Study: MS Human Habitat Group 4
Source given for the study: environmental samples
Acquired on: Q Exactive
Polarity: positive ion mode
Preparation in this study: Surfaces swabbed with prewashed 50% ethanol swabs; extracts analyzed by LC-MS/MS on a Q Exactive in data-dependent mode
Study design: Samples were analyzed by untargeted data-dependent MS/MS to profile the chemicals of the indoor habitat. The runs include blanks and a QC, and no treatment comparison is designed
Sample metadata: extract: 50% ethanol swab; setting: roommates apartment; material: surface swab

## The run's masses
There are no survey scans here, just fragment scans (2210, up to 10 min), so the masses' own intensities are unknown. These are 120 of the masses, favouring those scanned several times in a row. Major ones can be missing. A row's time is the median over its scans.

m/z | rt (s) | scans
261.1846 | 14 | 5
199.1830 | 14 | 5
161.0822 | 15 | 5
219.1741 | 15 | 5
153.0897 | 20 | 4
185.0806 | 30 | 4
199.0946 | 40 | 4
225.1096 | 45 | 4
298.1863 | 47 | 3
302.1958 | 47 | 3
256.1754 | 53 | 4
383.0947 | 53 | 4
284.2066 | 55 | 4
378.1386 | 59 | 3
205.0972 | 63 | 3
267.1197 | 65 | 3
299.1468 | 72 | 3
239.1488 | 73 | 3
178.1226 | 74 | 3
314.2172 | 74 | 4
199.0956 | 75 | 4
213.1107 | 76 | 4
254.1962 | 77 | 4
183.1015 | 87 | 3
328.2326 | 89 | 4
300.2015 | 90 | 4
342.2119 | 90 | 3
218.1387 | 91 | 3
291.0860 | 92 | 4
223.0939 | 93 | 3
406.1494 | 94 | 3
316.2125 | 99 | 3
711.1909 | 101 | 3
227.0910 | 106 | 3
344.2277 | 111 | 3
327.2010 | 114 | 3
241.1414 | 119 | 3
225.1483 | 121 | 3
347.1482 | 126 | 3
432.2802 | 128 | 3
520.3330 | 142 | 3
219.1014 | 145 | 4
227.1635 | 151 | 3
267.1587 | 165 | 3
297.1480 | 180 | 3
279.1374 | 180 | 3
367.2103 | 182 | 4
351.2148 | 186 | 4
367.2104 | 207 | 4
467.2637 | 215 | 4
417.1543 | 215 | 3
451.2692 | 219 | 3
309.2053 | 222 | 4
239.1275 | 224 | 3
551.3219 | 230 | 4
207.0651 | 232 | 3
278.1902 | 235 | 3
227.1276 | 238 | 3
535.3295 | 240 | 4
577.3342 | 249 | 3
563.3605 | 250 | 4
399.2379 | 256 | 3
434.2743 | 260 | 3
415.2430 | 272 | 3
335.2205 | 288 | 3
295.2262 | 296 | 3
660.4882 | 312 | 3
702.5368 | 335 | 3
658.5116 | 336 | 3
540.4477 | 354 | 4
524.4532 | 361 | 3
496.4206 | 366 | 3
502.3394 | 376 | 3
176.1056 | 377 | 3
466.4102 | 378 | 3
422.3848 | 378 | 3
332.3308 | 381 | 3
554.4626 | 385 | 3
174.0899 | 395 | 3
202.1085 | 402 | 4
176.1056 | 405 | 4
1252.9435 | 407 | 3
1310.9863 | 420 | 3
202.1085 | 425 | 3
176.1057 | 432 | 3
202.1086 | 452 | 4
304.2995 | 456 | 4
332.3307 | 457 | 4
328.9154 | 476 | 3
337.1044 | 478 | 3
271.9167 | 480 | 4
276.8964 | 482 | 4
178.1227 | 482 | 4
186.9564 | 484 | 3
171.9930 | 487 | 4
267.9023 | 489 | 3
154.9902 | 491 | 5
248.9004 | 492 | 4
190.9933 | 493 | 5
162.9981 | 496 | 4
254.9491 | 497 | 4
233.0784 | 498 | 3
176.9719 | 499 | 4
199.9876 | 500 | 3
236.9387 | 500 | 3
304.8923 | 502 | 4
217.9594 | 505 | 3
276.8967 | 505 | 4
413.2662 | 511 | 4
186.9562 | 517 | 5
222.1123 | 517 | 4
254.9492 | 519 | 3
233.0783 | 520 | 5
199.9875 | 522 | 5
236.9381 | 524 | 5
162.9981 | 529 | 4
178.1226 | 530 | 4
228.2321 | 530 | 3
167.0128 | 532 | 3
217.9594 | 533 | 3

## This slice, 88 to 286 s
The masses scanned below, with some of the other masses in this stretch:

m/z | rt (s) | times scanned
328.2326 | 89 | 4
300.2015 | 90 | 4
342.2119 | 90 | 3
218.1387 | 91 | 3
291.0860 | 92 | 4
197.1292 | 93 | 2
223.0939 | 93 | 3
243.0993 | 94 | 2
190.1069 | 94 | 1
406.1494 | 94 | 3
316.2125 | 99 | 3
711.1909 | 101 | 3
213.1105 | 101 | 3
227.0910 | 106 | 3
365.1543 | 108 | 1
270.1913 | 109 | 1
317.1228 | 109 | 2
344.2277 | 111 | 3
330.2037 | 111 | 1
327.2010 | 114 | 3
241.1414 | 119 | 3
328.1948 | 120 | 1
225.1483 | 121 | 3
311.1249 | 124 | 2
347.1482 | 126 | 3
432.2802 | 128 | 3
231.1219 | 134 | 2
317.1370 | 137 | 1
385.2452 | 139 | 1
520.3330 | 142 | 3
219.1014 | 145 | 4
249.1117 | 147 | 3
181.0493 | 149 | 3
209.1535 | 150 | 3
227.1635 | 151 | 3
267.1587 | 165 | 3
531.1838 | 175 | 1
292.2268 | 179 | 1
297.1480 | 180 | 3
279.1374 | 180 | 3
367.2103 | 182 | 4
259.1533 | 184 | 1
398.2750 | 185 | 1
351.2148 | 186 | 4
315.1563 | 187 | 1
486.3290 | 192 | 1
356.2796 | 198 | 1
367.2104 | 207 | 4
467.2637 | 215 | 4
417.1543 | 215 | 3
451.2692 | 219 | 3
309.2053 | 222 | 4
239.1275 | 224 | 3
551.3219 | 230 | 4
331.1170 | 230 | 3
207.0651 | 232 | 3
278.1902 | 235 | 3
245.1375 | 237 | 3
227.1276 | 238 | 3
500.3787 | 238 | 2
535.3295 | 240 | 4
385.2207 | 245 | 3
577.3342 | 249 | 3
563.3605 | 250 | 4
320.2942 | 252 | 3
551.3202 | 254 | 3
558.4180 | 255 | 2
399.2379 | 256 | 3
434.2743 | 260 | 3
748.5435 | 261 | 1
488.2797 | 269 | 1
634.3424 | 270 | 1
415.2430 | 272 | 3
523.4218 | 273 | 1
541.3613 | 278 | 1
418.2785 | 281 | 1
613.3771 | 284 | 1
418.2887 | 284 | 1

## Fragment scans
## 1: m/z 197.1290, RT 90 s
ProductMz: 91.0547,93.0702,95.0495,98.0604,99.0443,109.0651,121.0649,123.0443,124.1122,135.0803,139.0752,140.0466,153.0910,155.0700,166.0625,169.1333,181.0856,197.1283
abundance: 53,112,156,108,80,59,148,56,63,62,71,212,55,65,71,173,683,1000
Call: Best ion formula, uncertain: C10H17N2O2+.

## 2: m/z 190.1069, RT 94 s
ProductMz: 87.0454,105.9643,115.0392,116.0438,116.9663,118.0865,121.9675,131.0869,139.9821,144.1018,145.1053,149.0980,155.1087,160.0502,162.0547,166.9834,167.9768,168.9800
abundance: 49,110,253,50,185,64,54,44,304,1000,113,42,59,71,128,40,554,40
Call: Ion formula C8H16NO4+; adduct and structure open.

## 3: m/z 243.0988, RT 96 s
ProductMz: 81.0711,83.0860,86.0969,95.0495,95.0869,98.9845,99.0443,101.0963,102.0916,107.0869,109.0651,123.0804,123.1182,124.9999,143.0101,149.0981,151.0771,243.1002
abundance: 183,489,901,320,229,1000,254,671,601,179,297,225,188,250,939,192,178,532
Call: Small ions: 123.0804 C8H11O+, 109.0651 C7H9O+, 102.0916 C5H12NO+, 101.0963 C6H13O+, 99.0443 C5H7O2+, 95.0495 C6H7O+, 86.0969 C5H12N+, 83.0860 C6H11+. Commonly read as 86.0969 (leucine or isoleucine immonium), though other structures fit. Formula: undetermined. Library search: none.

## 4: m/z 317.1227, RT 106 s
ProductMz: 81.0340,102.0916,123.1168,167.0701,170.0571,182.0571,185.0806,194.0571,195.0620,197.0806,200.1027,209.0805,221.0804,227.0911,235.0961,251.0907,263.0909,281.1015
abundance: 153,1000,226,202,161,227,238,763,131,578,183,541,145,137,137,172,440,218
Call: Likely formula C14H20O8 ([M+H]+, ion C14H21O8+).
Peaks: 81.0340 = C5H5O+; 123.1168 = C9H15+; 167.0701 = C9H11O3+; 170.0571 = C8H10O4+•; 182.0571 = C9H10O4+•; 185.0806 = C9H13O4+; 194.0571 = C10H10O4+•; 197.0806 = C10H13O4+; 209.0805 = C11H13O4+; 221.0804 = C12H13O4+; 227.0911 = C11H15O5+; 235.0961 = C13H15O4+; 251.0907 = C13H15O5+; 263.0909 = C14H15O5+; 281.1015 = C14H17O6+

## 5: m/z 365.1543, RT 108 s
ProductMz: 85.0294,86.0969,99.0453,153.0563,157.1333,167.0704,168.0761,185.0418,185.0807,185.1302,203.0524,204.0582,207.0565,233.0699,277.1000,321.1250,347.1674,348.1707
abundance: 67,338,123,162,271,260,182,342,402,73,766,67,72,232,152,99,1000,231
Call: Small ions: 168.0761 C7H10N3O2+, 86.0969 C5H12N+. Commonly read as 86.0969 (leucine or isoleucine immonium), though other structures fit. Formula: undetermined. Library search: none.

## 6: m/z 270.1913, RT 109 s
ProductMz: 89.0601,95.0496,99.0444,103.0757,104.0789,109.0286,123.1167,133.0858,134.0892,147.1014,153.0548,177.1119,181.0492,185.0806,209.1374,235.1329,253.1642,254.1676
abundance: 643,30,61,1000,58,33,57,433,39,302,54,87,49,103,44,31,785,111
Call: Likely 2,5,8,11,14-Pentaoxahexadecan-16-ol, COCCOCCOCCOCCOCCO (C11H24O6, [M+NH4]+).
Peaks: 89.0601 = C4H9O2+; 99.0444 = C5H7O2+; 103.0757 = C5H11O2+ (*CCOCCOC); 123.1167 = C9H15+; 147.1014 = C7H15O3+ (*CCOCCOCCOC); 177.1119 = C8H17O4+; 209.1374 = C9H21O5+; 253.1642 = C11H25O6+
Candidates for C11H24O6 [M+NH4]+, with the chance of each: 2,5,8,11,14-Pentaoxahexadecan-16-ol, COCCOCCOCCOCCOCCO (71%); none of these (29%)

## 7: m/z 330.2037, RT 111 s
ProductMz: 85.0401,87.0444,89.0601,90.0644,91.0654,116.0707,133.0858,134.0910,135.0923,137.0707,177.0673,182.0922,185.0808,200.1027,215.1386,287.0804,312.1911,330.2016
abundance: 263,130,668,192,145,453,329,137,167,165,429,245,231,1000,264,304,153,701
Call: Small ions: 135.0923 C8H11N2+, 116.0707 C5H10NO2+, 89.0601 C4H9O2+, 87.0444 C4H7O2+, 85.0401 C3H5N2O+. Commonly read as 89.0601 (polyethylene glycol unit), though other structures fit. Formula: undetermined. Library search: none.

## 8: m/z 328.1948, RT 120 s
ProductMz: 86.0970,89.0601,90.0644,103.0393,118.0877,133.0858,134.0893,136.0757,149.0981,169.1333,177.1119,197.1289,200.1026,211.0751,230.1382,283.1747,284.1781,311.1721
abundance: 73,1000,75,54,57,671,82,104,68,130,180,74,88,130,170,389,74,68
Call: Losses from the precursor: CH3NO to 283.1747. Small ions: 136.0757 C8H10NO+, 103.0393 C4H7O3+, 89.0601 C4H9O2+, 86.0970 C5H12N+. Commonly read as 89.0601 (polyethylene glycol unit), though other structures fit. Tentative formulas, best first: C13H30NO8+, score 0.14. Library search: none.

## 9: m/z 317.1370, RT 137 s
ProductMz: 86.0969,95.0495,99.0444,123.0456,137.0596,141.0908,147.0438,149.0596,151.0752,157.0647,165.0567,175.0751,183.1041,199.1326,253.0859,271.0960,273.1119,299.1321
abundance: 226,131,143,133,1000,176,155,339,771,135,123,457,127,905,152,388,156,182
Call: Losses from the precursor: C2H6O to 271.0960. Small ions: 99.0444 C5H7O2+, 95.0495 C6H7O+, 86.0969 C5H12N+. Commonly read as 86.0969 (leucine or isoleucine immonium), though other structures fit. Tentative formulas, best first: C12H22N4O4P+, score 0.23. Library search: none.

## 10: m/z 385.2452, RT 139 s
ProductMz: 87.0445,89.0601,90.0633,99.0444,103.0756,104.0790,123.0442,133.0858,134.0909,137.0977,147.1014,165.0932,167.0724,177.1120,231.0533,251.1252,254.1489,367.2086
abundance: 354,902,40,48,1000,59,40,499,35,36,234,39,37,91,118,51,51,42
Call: [M+H]+ of C17H36O9; best candidate, uncertain: COCCOCCOCCOCCOCCOCCOCCOCCO.
Peaks: 87.0445 = C4H7O2+; 89.0601 = C4H9O2+; 99.0444 = C5H7O2+; 103.0756 = C5H11O2+; 123.0442 = C7H7O2+; 147.1014 = C7H15O3+; 177.1120 = C8H17O4+
Candidates for C17H36O9 [M+H]+, with the chance of each: COCCOCCOCCOCCOCCOCCOCCOCCO (64%); none of these (36%)

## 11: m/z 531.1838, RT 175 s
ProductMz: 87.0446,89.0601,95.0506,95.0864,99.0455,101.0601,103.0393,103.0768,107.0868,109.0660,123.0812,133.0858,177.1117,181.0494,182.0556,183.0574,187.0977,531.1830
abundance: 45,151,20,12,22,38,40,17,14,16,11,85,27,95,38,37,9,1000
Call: Best ion formula, uncertain: C25H32NaO11+.
Peaks: 87.0446 = C4H7O2+; 89.0601 = C4H9O2+; 95.0864 = C7H11+; 101.0601 = C5H9O2+; 103.0393 = C4H7O3+; 123.0812 = C8H11O+; 177.1117 = C8H17O4+; 181.0494 = C9H9O4+; 531.1830 = precursor

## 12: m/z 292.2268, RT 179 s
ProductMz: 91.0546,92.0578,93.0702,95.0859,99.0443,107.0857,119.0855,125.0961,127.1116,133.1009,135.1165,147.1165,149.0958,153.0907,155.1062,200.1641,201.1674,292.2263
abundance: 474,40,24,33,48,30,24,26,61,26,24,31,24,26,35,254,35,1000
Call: Likely formula C18H30NO2 ([M]+, ion C18H30NO2+).
Peaks: 91.0546 = C7H7+; 93.0702 = C7H9+; 95.0859 = C7H11+; 99.0443 = C5H7O2+; 107.0857 = C8H11+; 119.0855 = C9H11+; 125.0961 = C8H13O+; 127.1116 = C8H15O+; 135.1165 = C10H15+; 147.1165 = C11H15+; 149.0958 = C10H13O+; 153.0907 = C9H13O2+; 155.1062 = C9H15O2+; 200.1641 = C11H22NO2+; 292.2263 = precursor
Candidates for C18H30NO2 [M]+, with the chance of each: C[N+](C)(CCCCCCCCC(=O)O)Cc1ccccc1 (in silico) (21%); none of these (79%)

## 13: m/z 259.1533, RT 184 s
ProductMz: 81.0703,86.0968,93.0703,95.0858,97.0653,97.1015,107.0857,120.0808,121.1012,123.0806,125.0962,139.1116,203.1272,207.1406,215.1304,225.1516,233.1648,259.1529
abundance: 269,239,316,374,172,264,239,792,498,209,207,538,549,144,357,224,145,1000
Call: Losses from the precursor: C6H10O5 to 97.1015. Small ions: 125.0962 C8H13O+, 123.0806 C8H11O+, 121.1012 C9H13+, 120.0808 C8H10N+, 107.0857 C8H11+, 97.1015 C7H13+, 97.0653 C6H9O+, 95.0858 C7H11+, 93.0703 C7H9+, 86.0968 C5H12N+, 81.0703 C6H9+. Commonly read as 120.0808 (phenylalanine immonium), 86.0968 (leucine or isoleucine immonium), though other structures fit. Formula: undetermined. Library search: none.

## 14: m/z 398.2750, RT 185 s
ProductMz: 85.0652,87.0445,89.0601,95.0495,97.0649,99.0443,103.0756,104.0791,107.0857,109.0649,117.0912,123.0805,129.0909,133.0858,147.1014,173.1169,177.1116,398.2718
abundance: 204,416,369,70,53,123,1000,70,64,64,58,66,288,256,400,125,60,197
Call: Best ion formula, uncertain: C18H40NO8+.
Peaks: 85.0652 = C5H9O+; 87.0445 = C4H7O2+; 89.0601 = C4H9O2+; 95.0495 = C6H7O+; 97.0649 = C6H9O+; 99.0443 = C5H7O2+; 103.0756 = C5H11O2+; 107.0857 = C8H11+; 109.0649 = C7H9O+; 117.0912 = C6H13O2+; 123.0805 = C8H11O+; 129.0909 = C7H13O2+; 147.1014 = C7H15O3+; 173.1169 = C9H17O3+; 177.1116 = C8H17O4+; 398.2718 = precursor
Candidates for C18H36O8 [M+NH4]+, with the chance of each: C=CCOCCOCCOCCOCCOCCOCCOCCOC (10%); none of these (90%)

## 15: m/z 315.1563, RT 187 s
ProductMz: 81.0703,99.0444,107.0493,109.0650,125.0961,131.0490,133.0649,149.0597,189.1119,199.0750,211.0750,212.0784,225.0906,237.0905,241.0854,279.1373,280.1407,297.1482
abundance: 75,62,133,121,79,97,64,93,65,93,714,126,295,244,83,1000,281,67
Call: Best ion formula, uncertain: C17H24NaO4+. Another ion of the same compound would help confirm this.

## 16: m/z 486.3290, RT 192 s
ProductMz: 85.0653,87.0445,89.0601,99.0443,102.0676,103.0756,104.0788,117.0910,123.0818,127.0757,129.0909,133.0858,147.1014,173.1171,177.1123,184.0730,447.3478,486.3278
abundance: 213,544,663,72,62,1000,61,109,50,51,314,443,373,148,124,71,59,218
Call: [M+NH4]+ of C22H44O10; best candidate, uncertain: C=CCOCCOCCOCCOCCOCCOCCOCCOCCOCCOC.
Peaks: 85.0653 = C5H9O+; 87.0445 = C4H7O2+; 89.0601 = C4H9O2+; 99.0443 = C5H7O2+; 103.0756 = C5H11O2+; 117.0910 = C6H13O2+; 127.0757 = C7H11O2+; 129.0909 = C7H13O2+; 147.1014 = C7H15O3+; 173.1171 = C9H17O3+; 177.1123 = C8H17O4+; 486.3278 = precursor
Candidates for C22H44O10 [M+NH4]+, with the chance of each: C=CCOCCOCCOCCOCCOCCOCCOCCOCCOCCOC (59%); none of these (41%)

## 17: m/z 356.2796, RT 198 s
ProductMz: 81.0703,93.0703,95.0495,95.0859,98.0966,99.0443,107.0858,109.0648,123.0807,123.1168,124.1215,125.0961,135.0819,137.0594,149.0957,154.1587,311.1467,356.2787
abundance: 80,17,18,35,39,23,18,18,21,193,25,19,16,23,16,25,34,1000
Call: Best ion formula, uncertain: C20H38NO4+.
Peaks: 81.0703 = C6H9+; 93.0703 = C7H9+; 95.0495 = C6H7O+; 95.0859 = C7H11+; 98.0966 = C6H12N+; 99.0443 = C5H7O2+; 107.0858 = C8H11+; 109.0648 = C7H9O+; 123.0807 = C8H11O+; 123.1168 = C9H15+; 125.0961 = C8H13O+; 137.0594 = C8H9O2+; 149.0957 = C10H13O+; 154.1587 = C10H20N+; 356.2787 = precursor

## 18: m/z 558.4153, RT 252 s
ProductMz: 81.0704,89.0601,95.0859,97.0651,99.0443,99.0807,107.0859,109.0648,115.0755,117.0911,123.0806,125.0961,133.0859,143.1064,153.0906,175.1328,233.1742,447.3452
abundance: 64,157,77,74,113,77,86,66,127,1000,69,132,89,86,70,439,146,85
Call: Tentative formulas, best first: C34H56NO5+, score 0.87. Assuming C34H56NO5+: assigned product ions: 447.3452 C28H47O4+, 233.1742 C12H25O4+, 175.1328 C9H19O3+, 153.0906 C9H13O2+, 143.1064 C8H15O2+, 125.0961 C8H13O+, 123.0806 C8H11O+, 117.0911 C6H13O2+, 115.0755 C6H11O2+, 109.0648 C7H9O+, 107.0859 C8H11+, 99.0807 C6H11O+, 99.0443 C5H7O2+, 97.0651 C6H9O+, 95.0859 C7H11+, 81.0704 C6H9+. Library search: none.

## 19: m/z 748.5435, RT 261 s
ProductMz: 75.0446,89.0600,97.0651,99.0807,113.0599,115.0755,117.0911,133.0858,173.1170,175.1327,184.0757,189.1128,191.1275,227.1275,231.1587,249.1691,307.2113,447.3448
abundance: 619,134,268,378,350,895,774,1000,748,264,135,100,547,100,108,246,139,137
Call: Likely formula C36H74O14 ([M+NH4]+, ion C36H78NO14+).
Peaks: 75.0446 = C3H7O2+; 89.0600 = C4H9O2+; 97.0651 = C6H9O+; 99.0807 = C6H11O+; 113.0599 = C6H9O2+; 115.0755 = C6H11O2+; 117.0911 = C6H13O2+; 173.1170 = C9H17O3+; 175.1327 = C9H19O3+; 184.0757 = C12H10NO+; 189.1128 = C9H17O4+; 191.1275 = C9H19O4+; 227.1275 = C12H19O4+; 231.1587 = C12H23O4+; 249.1691 = C12H25O5+; 307.2113 = C15H31O6+

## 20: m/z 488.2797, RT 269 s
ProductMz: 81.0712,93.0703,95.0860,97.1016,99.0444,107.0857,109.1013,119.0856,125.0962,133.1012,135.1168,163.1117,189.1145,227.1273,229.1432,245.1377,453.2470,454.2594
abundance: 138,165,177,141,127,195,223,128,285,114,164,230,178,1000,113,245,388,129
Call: Small ions: 135.1168 C10H15+, 125.0962 C8H13O+, 119.0856 C9H11+, 109.1013 C8H13+, 107.0857 C8H11+, 99.0444 C5H7O2+, 97.1016 C7H13+, 95.0860 C7H11+, 93.0703 C7H9+. Formula: undetermined. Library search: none.

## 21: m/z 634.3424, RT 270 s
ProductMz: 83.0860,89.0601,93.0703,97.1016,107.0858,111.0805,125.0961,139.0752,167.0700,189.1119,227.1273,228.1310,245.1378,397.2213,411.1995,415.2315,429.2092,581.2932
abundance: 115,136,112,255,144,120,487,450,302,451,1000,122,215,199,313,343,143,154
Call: Best ion formula, uncertain: C30H52NO13+.
Peaks: 83.0860 = C6H11+; 89.0601 = C4H9O2+; 93.0703 = C7H9+; 97.1016 = C7H13+; 107.0858 = C8H11+; 111.0805 = C7H11O+; 125.0961 = C8H13O+; 139.0752 = C8H11O2+; 167.0700 = C9H11O3+; 189.1119 = C9H17O4+; 227.1273 = C12H19O4+; 245.1378 = C12H21O5+; 397.2213 = C21H33O7+; 411.1995 = C21H31O8+; 415.2315 = C21H35O8+; 581.2932 = C30H45O11+

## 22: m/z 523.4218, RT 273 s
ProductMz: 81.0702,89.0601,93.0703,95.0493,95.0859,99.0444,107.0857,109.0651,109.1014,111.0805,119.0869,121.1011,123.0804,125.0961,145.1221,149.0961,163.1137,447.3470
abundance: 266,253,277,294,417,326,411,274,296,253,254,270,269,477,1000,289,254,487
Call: Small ions: 149.0961 C10H13O+, 125.0961 C8H13O+, 121.1011 C9H13+, 111.0805 C7H11O+, 109.1014 C8H13+, 109.0651 C7H9O+, 107.0857 C8H11+, 99.0444 C5H7O2+, 95.0859 C7H11+, 95.0493 C6H7O+, 93.0703 C7H9+, 89.0601 C4H9O2+, 81.0702 C6H9+. Commonly read as 89.0601 (polyethylene glycol unit), though other structures fit. Formula: undetermined. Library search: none.

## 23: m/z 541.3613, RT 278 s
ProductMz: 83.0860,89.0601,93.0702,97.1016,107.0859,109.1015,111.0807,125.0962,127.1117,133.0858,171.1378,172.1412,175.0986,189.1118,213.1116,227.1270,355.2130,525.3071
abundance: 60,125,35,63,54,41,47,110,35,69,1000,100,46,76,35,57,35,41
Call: Small ions: 125.0962 C8H13O+, 107.0859 C8H11+, 97.1016 C7H13+, 89.0601 C4H9O2+, 83.0860 C6H11+. Formula: undetermined. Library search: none.

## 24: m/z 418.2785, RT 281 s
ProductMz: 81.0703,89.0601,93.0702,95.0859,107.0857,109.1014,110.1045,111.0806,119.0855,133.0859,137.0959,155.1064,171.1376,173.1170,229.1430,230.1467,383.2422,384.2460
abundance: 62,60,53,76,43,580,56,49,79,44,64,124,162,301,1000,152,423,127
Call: Best ion formula, uncertain: C21H40NO7+.
Peaks: 81.0703 = C6H9+; 89.0601 = C4H9O2+; 93.0702 = C7H9+; 95.0859 = C7H11+; 107.0857 = C8H11+; 109.1014 = C8H13+; 111.0806 = C7H11O+; 119.0855 = C9H11+; 137.0959 = C9H13O+; 155.1064 = C9H15O2+; 171.1376 = C10H19O2+; 173.1170 = C9H17O3+; 229.1430 = C12H21O4+; 383.2422 = C21H35O6+

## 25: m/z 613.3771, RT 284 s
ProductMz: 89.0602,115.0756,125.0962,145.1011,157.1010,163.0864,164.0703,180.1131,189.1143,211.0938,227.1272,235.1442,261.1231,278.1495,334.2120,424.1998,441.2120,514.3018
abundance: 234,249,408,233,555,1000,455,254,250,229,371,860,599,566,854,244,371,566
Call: Small ions: 157.1010 C12H13+, 145.1011 C11H13+, 125.0962 C8H13O+, 115.0756 C6H11O2+, 89.0602 C4H9O2+. Commonly read as 89.0602 (polyethylene glycol unit), though other structures fit. Formula: undetermined. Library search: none.

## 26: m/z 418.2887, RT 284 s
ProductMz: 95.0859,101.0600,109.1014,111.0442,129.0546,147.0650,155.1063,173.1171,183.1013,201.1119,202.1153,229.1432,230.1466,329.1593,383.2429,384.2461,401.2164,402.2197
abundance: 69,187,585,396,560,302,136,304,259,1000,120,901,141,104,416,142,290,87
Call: Small ions: 129.0546 C6H9O3+, 111.0442 C6H7O2+, 109.1014 C8H13+, 101.0600 C5H9O2+, 95.0859 C7H11+. Formula: undetermined. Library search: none.

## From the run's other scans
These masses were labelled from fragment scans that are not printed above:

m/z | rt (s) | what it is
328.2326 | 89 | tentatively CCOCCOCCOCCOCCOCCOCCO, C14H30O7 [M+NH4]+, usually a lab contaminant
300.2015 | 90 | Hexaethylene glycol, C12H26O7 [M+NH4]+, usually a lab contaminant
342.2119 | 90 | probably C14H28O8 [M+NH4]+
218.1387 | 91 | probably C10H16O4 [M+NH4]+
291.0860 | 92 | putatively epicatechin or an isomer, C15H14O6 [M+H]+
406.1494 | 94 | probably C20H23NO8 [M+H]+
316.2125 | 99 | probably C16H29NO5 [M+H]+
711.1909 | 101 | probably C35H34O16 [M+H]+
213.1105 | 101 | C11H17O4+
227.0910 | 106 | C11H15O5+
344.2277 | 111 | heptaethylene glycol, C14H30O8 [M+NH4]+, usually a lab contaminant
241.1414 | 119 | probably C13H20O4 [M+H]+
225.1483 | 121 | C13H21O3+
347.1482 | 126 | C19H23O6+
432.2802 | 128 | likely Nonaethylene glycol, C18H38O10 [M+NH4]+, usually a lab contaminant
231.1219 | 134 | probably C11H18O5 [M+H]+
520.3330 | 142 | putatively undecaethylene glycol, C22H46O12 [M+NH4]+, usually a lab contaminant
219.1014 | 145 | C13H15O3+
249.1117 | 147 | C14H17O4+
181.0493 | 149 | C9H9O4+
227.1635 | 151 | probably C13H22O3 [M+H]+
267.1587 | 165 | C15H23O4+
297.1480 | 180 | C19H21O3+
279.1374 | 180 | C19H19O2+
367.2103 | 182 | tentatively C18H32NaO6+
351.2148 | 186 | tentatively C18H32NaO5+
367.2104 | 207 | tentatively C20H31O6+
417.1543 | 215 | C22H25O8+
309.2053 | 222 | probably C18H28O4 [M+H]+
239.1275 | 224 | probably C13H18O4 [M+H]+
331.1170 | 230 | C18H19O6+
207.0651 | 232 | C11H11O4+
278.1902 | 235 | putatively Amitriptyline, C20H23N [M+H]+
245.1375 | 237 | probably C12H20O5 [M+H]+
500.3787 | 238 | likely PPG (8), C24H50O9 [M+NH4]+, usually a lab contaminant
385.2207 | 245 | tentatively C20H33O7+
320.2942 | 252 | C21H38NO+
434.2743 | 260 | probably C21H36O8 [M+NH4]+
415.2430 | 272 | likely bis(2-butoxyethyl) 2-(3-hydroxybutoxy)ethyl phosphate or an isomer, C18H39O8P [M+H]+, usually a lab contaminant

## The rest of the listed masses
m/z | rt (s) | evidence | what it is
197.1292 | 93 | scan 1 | tentatively C10H17N2O2+
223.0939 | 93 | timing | probably [M+Na]+ of the molecule that gives 218.1387 (C10H16O4)
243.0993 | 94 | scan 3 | not assigned
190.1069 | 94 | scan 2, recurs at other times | probably C8H16NO4+ (perhaps background, or a peak's tail)
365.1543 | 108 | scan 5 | not assigned
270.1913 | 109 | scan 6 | likely 2,5,8,11,14-Pentaoxahexadecan-16-ol, C11H24O6 [M+NH4]+, usually a lab contaminant
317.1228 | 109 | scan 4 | probably C14H20O8 [M+H]+
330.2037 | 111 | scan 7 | not assigned
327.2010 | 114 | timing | probably [M+H]+ of the molecule that gives 344.2277 (heptaethylene glycol), usually a lab contaminant
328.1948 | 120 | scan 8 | not assigned
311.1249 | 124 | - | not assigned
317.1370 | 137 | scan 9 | not assigned
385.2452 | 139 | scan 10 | tentatively COCCOCCOCCOCCOCCOCCOCCOCCO, C17H36O9 [M+H]+, usually a lab contaminant
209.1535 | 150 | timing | probably [M+H-H2O]+ of the molecule that gives 227.1635 (C13H22O3)
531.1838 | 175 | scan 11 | tentatively C25H32NaO11+
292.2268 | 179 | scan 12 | probably C18H30NO2 [M]+
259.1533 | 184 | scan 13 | not assigned
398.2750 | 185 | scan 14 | tentatively C18H40NO8+
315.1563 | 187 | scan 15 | tentatively C17H24NaO4+
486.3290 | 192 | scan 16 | tentatively C=CCOCCOCCOCCOCCOCCOCCOCCOCCOCCOC, C22H44O10 [M+NH4]+, usually a lab contaminant
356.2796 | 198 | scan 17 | tentatively C20H38NO4+
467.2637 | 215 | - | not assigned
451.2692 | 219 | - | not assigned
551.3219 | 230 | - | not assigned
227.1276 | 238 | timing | probably [M+H-H2O]+ of the molecule that gives 245.1375 (C12H20O5)
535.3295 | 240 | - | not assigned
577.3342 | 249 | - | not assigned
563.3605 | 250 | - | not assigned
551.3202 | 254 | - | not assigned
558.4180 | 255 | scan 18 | not assigned
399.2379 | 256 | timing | probably [M+H-H2O]+ of the molecule that gives 434.2743 (C21H36O8)
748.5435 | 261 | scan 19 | probably C36H74O14 [M+NH4]+
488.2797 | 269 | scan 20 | not assigned
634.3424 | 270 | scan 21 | tentatively C30H52NO13+
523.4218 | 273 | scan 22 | not assigned
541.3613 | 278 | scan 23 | not assigned
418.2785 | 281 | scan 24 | tentatively C21H40NO7+
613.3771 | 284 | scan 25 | not assigned
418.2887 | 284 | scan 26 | not assigned

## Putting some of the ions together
- At 91 s, 2 masses probably come from one molecule, C10H16O4: 218.1387 [M+NH4]+ and 223.0939 [M+Na]+.
- At 111 s, 2 masses probably come from one molecule, heptaethylene glycol (C14H30O8), usually a lab contaminant: 344.2277 [M+NH4]+ and 327.2010 [M+H]+.
- At 151 s, 2 masses probably come from one molecule, C13H22O3: 227.1635 [M+H]+ and 209.1535 [M+H-H2O]+.
- At 237 s, 2 masses probably come from one molecule, C12H20O5: 245.1375 [M+H]+ and 227.1276 [M+H-H2O]+.
- At 260 s, 2 masses probably come from one molecule, C21H36O8: 434.2743 [M+NH4]+ and 399.2379 [M+H-H2O]+.